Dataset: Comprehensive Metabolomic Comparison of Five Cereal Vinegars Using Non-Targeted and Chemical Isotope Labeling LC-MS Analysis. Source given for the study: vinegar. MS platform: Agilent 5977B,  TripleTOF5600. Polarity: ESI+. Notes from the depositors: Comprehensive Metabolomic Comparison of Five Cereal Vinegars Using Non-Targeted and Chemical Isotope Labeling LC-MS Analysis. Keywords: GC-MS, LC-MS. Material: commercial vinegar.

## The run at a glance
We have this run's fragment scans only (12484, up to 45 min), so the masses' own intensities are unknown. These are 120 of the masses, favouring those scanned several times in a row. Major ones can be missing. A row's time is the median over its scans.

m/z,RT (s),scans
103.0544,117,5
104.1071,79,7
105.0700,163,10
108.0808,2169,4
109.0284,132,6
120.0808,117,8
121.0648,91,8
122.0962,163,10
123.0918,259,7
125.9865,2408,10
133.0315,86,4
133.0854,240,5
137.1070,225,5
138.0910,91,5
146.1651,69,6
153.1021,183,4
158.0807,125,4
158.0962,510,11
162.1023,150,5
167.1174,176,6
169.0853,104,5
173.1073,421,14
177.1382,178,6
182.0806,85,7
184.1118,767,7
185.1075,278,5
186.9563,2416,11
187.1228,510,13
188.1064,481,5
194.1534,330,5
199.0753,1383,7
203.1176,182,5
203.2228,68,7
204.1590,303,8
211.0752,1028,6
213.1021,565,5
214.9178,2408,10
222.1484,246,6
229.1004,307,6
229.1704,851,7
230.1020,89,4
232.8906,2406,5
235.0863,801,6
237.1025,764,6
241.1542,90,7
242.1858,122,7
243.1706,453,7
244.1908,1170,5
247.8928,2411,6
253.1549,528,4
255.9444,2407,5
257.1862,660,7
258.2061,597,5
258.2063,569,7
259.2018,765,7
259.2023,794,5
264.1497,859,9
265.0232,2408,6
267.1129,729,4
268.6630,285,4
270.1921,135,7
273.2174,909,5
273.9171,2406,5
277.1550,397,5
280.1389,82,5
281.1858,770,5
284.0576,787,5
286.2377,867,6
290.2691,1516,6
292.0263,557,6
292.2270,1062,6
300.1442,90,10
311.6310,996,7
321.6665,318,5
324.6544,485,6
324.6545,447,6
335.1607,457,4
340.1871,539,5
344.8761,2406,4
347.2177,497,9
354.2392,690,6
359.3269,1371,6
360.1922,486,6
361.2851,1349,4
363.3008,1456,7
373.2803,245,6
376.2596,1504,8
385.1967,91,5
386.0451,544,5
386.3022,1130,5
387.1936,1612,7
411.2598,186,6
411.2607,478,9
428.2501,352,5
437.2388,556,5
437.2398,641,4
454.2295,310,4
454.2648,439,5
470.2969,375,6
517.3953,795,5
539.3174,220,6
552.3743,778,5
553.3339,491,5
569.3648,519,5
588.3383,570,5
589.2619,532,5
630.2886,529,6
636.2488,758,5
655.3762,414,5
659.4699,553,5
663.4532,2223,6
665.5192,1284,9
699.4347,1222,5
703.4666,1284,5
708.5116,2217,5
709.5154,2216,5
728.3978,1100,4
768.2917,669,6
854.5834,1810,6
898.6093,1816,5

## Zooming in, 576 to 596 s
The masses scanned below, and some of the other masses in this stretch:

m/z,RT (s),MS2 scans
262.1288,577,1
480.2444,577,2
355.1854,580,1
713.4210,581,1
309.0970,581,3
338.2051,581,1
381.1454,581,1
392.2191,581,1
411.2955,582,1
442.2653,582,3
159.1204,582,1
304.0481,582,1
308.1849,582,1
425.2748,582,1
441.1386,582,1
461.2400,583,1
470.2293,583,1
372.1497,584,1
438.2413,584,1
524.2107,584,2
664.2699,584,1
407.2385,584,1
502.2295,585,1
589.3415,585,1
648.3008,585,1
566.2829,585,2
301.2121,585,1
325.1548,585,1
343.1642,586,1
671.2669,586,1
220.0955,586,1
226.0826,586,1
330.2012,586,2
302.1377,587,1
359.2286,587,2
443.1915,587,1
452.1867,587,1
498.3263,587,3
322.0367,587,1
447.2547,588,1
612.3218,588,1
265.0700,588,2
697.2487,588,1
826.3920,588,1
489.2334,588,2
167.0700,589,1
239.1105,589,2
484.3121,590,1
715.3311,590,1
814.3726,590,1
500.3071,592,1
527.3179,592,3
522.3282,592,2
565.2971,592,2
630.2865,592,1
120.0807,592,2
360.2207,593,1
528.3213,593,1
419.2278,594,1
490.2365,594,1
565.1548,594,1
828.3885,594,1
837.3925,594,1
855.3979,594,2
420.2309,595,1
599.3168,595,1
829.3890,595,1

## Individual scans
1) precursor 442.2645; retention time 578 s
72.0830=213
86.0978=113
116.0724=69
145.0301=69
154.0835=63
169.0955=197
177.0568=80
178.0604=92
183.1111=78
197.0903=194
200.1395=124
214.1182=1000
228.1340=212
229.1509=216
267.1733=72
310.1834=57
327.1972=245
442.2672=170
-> Assigned ions: 228.1340 C10H18N3O3+, 214.1182 C9H16N3O3+, 200.1395 C9H18N3O2+. Likely formula C20H35N5O6 ([M+H]+, ion C20H36N5O6+).

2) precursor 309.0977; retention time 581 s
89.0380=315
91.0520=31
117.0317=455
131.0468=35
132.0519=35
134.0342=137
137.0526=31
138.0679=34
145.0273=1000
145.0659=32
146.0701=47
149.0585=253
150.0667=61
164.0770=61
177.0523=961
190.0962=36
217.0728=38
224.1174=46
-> Composition C15H17O7+; not identified further. A better scan would help confirm this.

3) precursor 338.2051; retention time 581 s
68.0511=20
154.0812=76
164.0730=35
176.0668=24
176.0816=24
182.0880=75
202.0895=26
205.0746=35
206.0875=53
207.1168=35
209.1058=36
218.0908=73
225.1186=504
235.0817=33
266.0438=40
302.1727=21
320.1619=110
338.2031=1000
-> Composition C15H29N3NaO4+; not identified further. Another ion of the same compound would help confirm this.

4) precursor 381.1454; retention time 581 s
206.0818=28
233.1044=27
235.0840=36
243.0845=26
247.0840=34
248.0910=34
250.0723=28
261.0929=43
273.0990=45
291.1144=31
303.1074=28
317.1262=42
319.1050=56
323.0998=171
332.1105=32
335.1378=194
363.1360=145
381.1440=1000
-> Precursor loses H2O to 363.1360. Assigned ions: 363.1360 C21H19N2O4+, 335.1378 C20H19N2O3+. Tentative composition C21H21N2O5+.

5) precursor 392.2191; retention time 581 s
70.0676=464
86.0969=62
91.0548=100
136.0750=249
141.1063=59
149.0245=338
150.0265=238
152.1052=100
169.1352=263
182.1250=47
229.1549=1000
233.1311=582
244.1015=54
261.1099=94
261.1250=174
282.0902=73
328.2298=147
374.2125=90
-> Tentative composition C20H30N3O5+. A better scan would help confirm this.

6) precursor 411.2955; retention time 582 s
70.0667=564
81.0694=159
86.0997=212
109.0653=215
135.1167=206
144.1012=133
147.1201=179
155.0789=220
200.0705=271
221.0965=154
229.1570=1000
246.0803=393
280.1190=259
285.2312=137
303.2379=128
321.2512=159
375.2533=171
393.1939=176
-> Small ions: 135.1167 C10H15+, 81.0694 C6H9+.

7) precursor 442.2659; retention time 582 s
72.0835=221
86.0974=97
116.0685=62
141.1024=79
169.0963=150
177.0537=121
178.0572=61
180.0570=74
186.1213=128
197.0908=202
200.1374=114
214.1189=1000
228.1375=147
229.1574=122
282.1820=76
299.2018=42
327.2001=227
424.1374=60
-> Assigned product ions: 214.1189 C9H16N3O3+, 169.0963 C8H13N2O2+. Likely formula C20H35N5O6 ([M+H]+, ion C20H36N5O6+).

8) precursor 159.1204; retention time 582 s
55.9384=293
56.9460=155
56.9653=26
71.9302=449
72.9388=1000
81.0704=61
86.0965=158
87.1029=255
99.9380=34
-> No confident match or formula.

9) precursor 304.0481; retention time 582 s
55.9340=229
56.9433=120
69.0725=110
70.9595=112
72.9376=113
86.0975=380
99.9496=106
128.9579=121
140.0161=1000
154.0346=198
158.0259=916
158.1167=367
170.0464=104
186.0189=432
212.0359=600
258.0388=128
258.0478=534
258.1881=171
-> Assigned product ions: 158.0259 C6H8NO2S+, 140.0161 C6H6NOS+. Tentative composition C11H14NO7S+.

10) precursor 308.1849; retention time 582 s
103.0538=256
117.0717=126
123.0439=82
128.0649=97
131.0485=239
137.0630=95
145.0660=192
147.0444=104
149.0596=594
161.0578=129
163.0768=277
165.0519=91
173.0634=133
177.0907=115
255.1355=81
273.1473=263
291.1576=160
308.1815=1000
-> Precursor loses NH3 to 291.1576, H2O + NH3 to 273.1473. Small ions: 103.0538 C8H7+.

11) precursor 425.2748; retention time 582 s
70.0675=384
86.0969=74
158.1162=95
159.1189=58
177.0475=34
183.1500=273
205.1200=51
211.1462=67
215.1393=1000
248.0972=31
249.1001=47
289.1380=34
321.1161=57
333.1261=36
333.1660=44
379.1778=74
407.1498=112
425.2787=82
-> Assigned product ions: 215.1393 C10H19N2O3+, 183.1500 C10H19N2O+, 86.0969 C5H12N+. Likely formula C21H36N4O5 ([M+H]+, ion C21H37N4O5+).
Candidates for C21H36N4O5 [M+H]+, with the chance of each:
  0.04 CCC(C)C(NC(=O)C1CCCN1)C(=O)N1CCCC1C(=O)NC(C(=O)O)C(C)C (in silico)
  0.04 CCC(C)C(N)C(=O)N1CCCC1C(=O)N1CCCC1C(=O)NC(C(=O)O)C(C)C (in silico)
  0.03 CC(C)CC(NC(=O)C1CCCN1)C(=O)N1CCCC1C(=O)NC(C(=O)O)C(C)C (in silico)
  0.89 other

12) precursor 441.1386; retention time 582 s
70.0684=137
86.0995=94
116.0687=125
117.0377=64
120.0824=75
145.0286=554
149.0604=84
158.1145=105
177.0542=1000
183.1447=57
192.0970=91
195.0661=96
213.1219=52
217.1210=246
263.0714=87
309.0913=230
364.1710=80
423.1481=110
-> Assigned product ions: 177.0542 C10H9O3+, 145.0286 C9H5O2+. Likely formula C20H24O11 ([M+H]+, ion C20H25O11+).

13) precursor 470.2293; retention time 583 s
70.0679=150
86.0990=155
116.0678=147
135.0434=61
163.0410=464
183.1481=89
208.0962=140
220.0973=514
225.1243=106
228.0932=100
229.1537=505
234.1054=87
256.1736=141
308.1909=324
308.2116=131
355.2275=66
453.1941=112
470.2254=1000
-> Fragments: 229.1537 C11H21N2O3+, 220.0973 C12H14NO3+, 208.0962 C11H14NO3+. Tentatively Di-caffeoyl-spermidine, O=C(C=Cc1ccc(O)c(O)c1)NCCCCNCCCNC(=O)C=Cc1ccc(O)c(O)c1 or a related isomer (C25H31N3O6, [M+H]+).
Candidates for C25H31N3O6 [M+H]+, with the chance of each:
  0.09 NCCCCN(CCCNC(=O)C=Cc1ccc(O)c(O)c1)C(=O)C=Cc1ccc(O)c(O)c1
  0.09 Di-caffeoyl-spermidine, O=C(C=Cc1ccc(O)c(O)c1)NCCCCNCCCNC(=O)C=Cc1ccc(O)c(O)c1
  0.04 NCCCCNCCCN(C(=O)C=Cc1ccc(O)c(O)c1)C(=O)C=Cc1ccc(O)c(O)c1
  0.78 other

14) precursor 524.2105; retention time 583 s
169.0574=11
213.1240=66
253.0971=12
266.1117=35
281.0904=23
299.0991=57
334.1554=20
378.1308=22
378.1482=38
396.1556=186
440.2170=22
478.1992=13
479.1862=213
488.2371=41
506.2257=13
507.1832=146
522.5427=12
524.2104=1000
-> Precursor loses NH3 to 507.1832. Composition C24H31N5NaO7+; not identified further. Class: Polypeptides. Another ion of the same compound would help confirm this.

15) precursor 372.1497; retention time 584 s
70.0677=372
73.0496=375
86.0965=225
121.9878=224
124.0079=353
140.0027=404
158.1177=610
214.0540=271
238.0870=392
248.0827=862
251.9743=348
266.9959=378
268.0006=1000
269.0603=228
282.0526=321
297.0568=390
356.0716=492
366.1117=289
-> Small ions: 86.0965 C5H12N+. Often a marker: 86.0965 (leucine or isoleucine immonium); isomers are possible.

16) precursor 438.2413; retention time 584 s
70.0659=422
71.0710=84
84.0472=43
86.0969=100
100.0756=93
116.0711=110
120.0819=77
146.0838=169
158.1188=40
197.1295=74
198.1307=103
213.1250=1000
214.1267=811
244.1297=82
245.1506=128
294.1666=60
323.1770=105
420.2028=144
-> Small ions: 120.0819 C8H10N+, 116.0711 C5H10NO2+, 86.0969 C5H12N+, 70.0659 C4H8N+. Often a marker: 70.0659 (proline immonium); isomers are possible. Tentative formulas, best first: C22H36N3O4S+ 0.12.

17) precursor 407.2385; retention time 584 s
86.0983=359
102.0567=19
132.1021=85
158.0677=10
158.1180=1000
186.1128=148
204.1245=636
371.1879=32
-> Likely formula C9H17NO4 ([2M+H]+, ion C18H35N2O8+). Class: Carboxylic acids and derivatives. Another ion of the same compound would help confirm this.

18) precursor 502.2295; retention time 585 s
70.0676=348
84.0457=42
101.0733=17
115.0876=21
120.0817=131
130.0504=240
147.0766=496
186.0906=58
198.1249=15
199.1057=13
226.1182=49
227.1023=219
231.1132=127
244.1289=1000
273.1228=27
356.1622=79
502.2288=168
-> Peaks explained: 244.1289 C10H18N3O4+, 231.1132 C13H15N2O2+, 227.1023 C10H15N2O4+, 147.0766 C5H11N2O3+, 130.0504 C5H8NO3+, 120.0817 C8H10N+. [M+H]+ of C24H31N5O7; probably NC(=O)CCC(NC(=O)C1CCCN1C(=O)C(Cc1ccccc1)NC(=O)C1CCC(=O)N1)C(=O)O or a near isomer. Class: Polypeptides.

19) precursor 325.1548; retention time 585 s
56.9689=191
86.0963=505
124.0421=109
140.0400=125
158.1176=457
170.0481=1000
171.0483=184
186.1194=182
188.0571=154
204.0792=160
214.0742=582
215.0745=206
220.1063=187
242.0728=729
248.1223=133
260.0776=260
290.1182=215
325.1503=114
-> Precursor loses H2O + NH3 to 290.1182. Assigned product ions: 290.1182 C19H16NO2+, 86.0963 C5H12N+. Tentative composition C19H21N2O3+.

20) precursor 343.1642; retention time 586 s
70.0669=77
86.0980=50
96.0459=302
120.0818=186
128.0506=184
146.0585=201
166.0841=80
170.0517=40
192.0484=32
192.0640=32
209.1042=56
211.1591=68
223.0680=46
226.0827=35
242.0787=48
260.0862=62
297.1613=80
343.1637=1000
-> Composition C19H23N2O4+; not identified further. A better scan would help confirm this.

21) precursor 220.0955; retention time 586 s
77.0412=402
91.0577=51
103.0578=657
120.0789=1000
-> Tentative composition C12H14NO3+. Another ion of the same compound would help confirm this. Much of the strong signal is not assigned to this ion.

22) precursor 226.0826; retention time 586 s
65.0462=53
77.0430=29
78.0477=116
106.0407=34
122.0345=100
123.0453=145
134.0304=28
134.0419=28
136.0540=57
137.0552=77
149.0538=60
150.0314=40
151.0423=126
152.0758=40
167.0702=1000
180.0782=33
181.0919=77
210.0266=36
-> Tentative formulas, best first: C9H12N3O4+ 0.76. If right, neutral C9H11N3O4, [M+H]+. Under C9H12N3O4+: assigned product ions: 137.0552 C3H9N2O4+, 123.0453 C7H7O2+, 122.0345 C5H4N3O+.

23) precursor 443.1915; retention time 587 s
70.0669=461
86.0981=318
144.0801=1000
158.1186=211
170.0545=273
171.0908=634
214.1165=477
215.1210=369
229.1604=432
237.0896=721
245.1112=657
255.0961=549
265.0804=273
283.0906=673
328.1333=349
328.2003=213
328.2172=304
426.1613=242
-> Small ions: 158.1186 C8H16NO2+.

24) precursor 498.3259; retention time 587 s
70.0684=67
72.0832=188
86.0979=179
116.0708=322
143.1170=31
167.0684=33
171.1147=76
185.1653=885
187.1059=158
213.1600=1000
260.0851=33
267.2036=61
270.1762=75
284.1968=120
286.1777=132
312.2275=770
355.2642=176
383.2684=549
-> Fragment formulas: 312.2275 C16H30N3O3+, 213.1600 C11H21N2O2+, 185.1653 C10H21N2O+. Likely formula C24H43N5O6 ([M+H]+, ion C24H44N5O6+). Class: Polypeptides.

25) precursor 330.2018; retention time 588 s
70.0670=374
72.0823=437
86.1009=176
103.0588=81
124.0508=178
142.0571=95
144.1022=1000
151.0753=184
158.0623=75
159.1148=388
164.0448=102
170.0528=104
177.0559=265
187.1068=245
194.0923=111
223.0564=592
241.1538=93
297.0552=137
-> Fragments: 177.0559 C10H9O3+, 144.1022 C7H14NO2+. Likely formula C15H27N3O5 ([M+H]+, ion C15H28N3O5+).

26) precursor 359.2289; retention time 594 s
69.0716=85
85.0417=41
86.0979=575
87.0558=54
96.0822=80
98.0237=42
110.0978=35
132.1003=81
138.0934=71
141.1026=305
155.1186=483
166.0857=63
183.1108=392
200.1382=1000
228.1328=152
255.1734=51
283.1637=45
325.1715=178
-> Assigned ions: 200.1382 C9H18N3O2+, 155.1186 C8H15N2O+. Tentatively Asn-Leu-Ile, CCC(C)C(NC(=O)C(CC(C)C)NC(=O)C(N)CC(N)=O)C(=O)O or a related isomer (C16H30N4O5, [M+H]+). Class: Polypeptides.

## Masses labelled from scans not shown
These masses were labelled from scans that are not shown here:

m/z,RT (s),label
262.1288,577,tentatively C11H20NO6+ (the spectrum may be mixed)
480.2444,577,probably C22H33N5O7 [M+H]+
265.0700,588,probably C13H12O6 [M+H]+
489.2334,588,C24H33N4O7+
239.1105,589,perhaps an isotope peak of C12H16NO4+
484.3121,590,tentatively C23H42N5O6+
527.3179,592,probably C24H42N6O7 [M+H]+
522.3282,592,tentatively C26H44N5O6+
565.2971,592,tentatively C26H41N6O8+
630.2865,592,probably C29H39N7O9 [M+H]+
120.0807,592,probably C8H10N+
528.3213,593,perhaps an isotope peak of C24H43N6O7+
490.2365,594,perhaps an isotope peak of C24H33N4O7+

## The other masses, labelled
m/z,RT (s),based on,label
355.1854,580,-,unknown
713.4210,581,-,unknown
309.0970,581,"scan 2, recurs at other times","probably C15H17O7+ (perhaps background, or a peak's tail)"
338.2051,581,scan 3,probably C15H29N3NaO4+
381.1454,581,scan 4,tentatively C21H21N2O5+
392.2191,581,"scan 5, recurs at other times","tentatively C20H30N3O5+ (perhaps background, or a peak's tail)"
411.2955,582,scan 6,unknown
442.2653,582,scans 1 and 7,probably C20H35N5O6 [M+H]+
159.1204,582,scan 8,unknown
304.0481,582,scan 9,tentatively C11H14NO7S+
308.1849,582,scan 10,unknown
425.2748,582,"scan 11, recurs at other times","probably C21H36N4O5 [M+H]+ (perhaps background, or a peak's tail)"
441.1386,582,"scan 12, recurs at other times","probably C20H24O11 [M+H]+ (perhaps background, or a peak's tail)"
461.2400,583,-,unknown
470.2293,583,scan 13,"tentatively Di-caffeoyl-spermidine or an isomer, C25H31N3O6 [M+H]+"
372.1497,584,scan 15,unknown
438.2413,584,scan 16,unknown
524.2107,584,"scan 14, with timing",probably [M+Na]+ of the molecule that gives 502.2295 (C24H31N5O7)
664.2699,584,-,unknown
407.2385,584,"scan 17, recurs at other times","probably C9H17NO4 [2M+H]+ (perhaps background, or a peak's tail)"
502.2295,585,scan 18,"likely NC(=O)CCC(NC(=O)C1CCCN1C(=O)C(Cc1ccccc1)NC(=O)C1CCC(=O)N1)C(=O)O or an isomer, C24H31N5O7 [M+H]+"
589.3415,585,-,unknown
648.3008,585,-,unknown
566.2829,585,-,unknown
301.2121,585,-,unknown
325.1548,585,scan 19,tentatively C19H21N2O3+
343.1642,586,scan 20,probably C19H23N2O4+
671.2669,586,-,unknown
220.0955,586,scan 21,tentatively C12H14NO3+ (the spectrum may be mixed)
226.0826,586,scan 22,unknown
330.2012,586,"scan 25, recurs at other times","probably C15H27N3O5 [M+H]+ (perhaps background, or a peak's tail)"
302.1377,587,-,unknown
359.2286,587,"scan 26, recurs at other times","tentatively Asn-Leu-Ile or an isomer, C16H30N4O5 [M+H]+ (perhaps background, or a peak's tail)"
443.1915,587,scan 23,unknown
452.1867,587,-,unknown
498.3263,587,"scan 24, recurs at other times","probably C24H43N5O6 [M+H]+ (perhaps background, or a peak's tail)"
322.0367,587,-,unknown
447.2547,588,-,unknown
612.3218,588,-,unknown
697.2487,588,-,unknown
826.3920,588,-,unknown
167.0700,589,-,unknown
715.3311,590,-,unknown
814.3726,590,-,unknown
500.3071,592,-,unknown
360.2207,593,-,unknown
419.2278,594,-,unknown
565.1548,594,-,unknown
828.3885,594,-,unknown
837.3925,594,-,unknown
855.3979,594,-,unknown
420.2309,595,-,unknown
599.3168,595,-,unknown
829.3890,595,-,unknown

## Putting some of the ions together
- At 585 s, 2 masses probably come from one molecule, likely NC(=O)CCC(NC(=O)C1CCCN1C(=O)C(Cc1ccccc1)NC(=O)C1CCC(=O)N1)C(=O)O or an isomer (C24H31N5O7): 502.2295 [M+H]+ and 524.2107 [M+Na]+.